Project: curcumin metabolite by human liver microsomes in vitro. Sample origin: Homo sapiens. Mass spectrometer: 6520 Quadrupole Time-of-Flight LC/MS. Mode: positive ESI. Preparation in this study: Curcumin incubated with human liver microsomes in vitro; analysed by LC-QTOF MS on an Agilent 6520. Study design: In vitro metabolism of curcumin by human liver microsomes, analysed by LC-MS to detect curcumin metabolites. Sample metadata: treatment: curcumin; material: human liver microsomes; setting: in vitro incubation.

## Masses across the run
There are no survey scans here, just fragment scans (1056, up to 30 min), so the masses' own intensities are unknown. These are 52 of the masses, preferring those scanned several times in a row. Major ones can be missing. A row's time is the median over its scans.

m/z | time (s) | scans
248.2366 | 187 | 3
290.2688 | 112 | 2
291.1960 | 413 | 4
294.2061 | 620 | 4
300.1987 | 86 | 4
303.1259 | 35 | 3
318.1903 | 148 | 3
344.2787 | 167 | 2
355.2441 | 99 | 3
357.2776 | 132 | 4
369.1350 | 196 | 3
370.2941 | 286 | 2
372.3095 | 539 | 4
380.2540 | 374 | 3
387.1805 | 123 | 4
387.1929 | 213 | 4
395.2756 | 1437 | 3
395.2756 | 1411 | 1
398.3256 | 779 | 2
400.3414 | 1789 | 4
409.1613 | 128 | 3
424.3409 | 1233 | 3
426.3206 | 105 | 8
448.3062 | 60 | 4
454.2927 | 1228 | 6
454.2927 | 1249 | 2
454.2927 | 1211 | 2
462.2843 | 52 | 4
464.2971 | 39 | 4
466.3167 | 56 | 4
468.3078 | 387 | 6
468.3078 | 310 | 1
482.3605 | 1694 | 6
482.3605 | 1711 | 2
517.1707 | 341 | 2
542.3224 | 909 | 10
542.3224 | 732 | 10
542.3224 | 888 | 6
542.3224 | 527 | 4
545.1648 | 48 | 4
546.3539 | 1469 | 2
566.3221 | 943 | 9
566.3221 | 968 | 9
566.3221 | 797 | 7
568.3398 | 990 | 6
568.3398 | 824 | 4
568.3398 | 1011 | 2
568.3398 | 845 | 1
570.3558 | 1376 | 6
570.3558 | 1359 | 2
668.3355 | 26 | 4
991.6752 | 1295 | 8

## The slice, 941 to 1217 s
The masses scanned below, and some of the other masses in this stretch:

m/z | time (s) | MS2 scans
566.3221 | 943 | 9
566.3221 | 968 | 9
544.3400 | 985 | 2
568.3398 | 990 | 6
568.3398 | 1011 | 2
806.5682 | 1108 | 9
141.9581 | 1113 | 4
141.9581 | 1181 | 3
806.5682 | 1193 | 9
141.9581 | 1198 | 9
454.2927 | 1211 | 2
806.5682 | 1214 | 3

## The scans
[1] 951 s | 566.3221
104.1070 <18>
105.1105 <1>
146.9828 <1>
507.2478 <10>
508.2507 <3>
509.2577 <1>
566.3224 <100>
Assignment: Likely the lipid LPC 20:4 (C28H50NO7P, [M+Na]+).
Peak formulas, by exact mass:
- 566.3224 C28H50NNaO7P+ precursor
- 507.2478 C25H41NaO7P+
- 104.1070 C5H14NO+

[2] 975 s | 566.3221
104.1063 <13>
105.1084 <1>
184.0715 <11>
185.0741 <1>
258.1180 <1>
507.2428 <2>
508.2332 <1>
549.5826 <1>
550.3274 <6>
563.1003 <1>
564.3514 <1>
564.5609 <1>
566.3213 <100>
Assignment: Ion formula C28H50NNaO7P+; adduct and structure open. Class: Glycerophospholipids. This ion alone may not settle the call.
Peak formulas, by exact mass:
- 566.3213 C28H50NNaO7P+ precursor
- 104.1063 C5H14NO+

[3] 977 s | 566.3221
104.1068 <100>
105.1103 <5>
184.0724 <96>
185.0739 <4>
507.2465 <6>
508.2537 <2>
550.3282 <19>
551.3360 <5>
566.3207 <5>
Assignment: Ion formula C28H50NNaO7P+; adduct and structure open. This ion alone may not settle the call.
Peak formulas, by exact mass:
- 566.3207 C28H50NNaO7P+ precursor
- 507.2465 C25H41NaO7P+
- 104.1068 C5H14NO+

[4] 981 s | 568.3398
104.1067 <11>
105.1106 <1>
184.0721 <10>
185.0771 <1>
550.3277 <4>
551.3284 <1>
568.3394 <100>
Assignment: [M+H]+ of LPC 22:6, C30H50NO7P (rule-based lipid annotation).
Peak formulas, by exact mass:
- 568.3394 C30H51NO7P+ precursor
- 550.3277 C30H49NO6P+
- 104.1067 C5H14NO+

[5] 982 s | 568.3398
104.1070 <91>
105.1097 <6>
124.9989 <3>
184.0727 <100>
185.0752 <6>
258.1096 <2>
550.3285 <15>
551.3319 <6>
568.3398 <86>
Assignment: Lipid: LPC 22:6 (C30H50NO7P, [M+H]+).
Peak formulas, by exact mass:
- 568.3398 C30H51NO7P+ precursor
- 550.3285 C30H49NO6P+
- 104.1070 C5H14NO+

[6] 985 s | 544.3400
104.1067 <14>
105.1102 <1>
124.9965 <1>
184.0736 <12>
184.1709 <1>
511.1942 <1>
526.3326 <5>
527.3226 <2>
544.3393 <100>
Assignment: Lipid: LPC 20:4 (C28H50NO7P, [M+H]+).
Peak formulas, by exact mass:
- 544.3393 C28H51NO7P+ precursor
- 104.1067 C5H14NO+

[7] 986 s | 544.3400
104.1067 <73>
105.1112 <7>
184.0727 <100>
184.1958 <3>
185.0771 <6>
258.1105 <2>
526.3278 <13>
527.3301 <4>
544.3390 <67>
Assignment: Lipid: LPC 20:4 (C28H50NO7P, [M+H]+).
Peak formulas, by exact mass:
- 544.3390 C28H51NO7P+ precursor
- 526.3278 C28H49NO6P+
- 104.1067 C5H14NO+

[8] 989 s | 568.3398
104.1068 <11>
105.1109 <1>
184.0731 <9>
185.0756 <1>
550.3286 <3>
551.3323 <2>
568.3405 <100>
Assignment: [M+H]+ of LPC 22:6, C30H50NO7P (rule-based lipid annotation).
Peak formulas, by exact mass:
- 568.3405 C30H51NO7P+ precursor
- 550.3286 C30H49NO6P+
- 104.1068 C5H14NO+

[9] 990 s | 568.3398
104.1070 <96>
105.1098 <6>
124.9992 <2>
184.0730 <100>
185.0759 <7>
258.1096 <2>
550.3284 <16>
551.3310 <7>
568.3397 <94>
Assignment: LPC 22:6, C30H50NO7P, [M+H]+; lysophosphatidylcholine by its class-specific fragments.
Peak formulas, by exact mass:
- 568.3397 C30H51NO7P+ precursor
- 550.3284 C30H49NO6P+
- 104.1070 C5H14NO+

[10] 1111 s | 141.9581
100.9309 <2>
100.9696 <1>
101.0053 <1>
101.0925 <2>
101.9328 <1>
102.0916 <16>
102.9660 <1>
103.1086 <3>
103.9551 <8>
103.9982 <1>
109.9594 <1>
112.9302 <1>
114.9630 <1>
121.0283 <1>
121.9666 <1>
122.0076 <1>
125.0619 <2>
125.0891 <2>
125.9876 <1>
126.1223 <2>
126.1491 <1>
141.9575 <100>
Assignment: Likely inorganic or metal-containing ion. This scan alone may not settle the call.

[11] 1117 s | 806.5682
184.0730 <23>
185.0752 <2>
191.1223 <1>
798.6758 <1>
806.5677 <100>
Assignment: Ion formula C46H81NO8P+; adduct and structure open. Class: Glycerophospholipids.

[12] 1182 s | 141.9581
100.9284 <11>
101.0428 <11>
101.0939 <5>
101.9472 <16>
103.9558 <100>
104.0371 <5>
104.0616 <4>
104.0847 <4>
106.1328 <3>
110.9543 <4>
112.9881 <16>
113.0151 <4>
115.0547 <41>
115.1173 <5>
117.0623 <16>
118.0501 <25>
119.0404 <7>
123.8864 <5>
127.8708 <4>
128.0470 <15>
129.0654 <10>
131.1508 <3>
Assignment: Likely inorganic or metal-containing ion. This scan alone may not settle the call.

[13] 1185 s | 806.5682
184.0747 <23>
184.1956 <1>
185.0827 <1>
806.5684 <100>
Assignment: Ion C46H81NO8P+, likely [M+H]+ of C46H80NO8P; structure open.

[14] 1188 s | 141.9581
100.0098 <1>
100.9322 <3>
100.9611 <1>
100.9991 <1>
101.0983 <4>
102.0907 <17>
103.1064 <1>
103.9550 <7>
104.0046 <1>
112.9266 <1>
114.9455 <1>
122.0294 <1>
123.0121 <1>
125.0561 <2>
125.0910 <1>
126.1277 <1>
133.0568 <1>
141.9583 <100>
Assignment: Likely inorganic or metal-containing ion. This scan alone may not settle the call.

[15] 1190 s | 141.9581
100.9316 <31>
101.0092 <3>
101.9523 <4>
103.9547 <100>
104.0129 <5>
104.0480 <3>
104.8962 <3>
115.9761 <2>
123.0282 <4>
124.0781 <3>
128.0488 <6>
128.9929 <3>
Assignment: Likely inorganic or metal-containing ion.

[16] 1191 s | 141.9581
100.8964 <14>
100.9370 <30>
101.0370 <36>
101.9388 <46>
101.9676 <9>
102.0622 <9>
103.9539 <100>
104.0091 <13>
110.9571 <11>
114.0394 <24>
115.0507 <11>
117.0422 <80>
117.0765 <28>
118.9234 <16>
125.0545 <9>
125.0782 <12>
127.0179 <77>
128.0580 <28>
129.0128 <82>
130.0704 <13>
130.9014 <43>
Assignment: Likely inorganic or metal-containing ion. This scan alone may not settle the call.

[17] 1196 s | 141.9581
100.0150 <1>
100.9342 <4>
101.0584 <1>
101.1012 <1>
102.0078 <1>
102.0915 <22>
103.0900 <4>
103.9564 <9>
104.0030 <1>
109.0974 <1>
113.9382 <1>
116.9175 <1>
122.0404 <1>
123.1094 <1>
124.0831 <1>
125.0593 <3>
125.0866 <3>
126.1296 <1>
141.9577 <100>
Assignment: Likely inorganic or metal-containing ion. This scan alone may not settle the call.

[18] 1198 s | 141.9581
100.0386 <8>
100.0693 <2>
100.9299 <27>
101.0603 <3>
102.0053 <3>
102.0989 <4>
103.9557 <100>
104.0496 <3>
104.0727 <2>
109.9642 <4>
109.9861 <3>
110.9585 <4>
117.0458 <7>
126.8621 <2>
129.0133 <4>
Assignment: Likely inorganic or metal-containing ion.

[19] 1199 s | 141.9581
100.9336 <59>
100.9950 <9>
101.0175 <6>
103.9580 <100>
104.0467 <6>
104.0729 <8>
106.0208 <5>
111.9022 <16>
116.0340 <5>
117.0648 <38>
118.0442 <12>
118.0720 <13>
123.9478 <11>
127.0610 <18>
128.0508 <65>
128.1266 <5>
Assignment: Likely inorganic or metal-containing ion. This scan alone may not settle the call.

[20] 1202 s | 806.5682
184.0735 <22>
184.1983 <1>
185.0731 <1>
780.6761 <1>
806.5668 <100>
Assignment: Best ion formula, uncertain: C46H81NO8P+.

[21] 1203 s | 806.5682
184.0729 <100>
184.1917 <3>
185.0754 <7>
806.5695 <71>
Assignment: Likely the lipid PC 38:6 (C46H80NO8P, [M+H]+).

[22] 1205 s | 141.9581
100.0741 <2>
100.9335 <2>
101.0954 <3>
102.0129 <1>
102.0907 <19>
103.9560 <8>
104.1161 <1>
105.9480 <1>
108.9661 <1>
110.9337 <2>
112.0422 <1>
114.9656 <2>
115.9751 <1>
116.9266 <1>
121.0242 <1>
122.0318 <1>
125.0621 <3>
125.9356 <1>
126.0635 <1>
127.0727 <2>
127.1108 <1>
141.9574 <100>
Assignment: Likely inorganic or metal-containing ion. This scan alone may not settle the call.

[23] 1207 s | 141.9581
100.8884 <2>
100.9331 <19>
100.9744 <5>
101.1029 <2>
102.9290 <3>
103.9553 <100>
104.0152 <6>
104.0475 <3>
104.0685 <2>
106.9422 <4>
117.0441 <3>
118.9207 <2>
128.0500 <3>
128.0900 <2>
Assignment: Likely inorganic or metal-containing ion.

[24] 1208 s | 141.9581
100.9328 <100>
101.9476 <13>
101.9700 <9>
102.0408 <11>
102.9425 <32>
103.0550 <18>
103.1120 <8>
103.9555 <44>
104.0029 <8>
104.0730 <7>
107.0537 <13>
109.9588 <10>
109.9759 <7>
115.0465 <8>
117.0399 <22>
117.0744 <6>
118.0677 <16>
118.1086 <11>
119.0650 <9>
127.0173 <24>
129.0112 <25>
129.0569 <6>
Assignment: Likely inorganic or metal-containing ion. This scan alone may not settle the call.

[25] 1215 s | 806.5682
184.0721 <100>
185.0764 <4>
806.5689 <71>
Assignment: Ion C46H81NO8P+, likely [M+H]+ of C46H80NO8P; structure open.

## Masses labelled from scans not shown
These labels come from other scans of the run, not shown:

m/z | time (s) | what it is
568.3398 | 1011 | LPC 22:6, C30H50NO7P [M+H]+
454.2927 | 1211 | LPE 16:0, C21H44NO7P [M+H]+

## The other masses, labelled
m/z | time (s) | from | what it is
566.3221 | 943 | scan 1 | likely LPC 20:4, C28H50NO7P [M+Na]+
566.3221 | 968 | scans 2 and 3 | probably C28H50NNaO7P+
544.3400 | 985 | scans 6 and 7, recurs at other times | LPC 20:4, C28H50NO7P [M+H]+ (perhaps background, or a peak's tail)
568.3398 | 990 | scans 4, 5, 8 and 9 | LPC 22:6, C30H50NO7P [M+H]+
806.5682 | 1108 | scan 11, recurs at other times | C46H81NO8P+ (perhaps background, or a peak's tail)
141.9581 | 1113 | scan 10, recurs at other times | probably an inorganic or metal-containing ion (perhaps background, or a peak's tail)
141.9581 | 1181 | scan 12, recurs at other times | probably an inorganic or metal-containing ion (perhaps background, or a peak's tail)
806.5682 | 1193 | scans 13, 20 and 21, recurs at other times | likely PC 38:6, C46H80NO8P [M+H]+ (perhaps background, or a peak's tail)
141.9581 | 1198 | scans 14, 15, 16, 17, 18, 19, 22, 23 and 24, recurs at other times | probably an inorganic or metal-containing ion (perhaps background, or a peak's tail)
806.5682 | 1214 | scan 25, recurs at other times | probably C46H80NO8P [M+H]+ (perhaps background, or a peak's tail)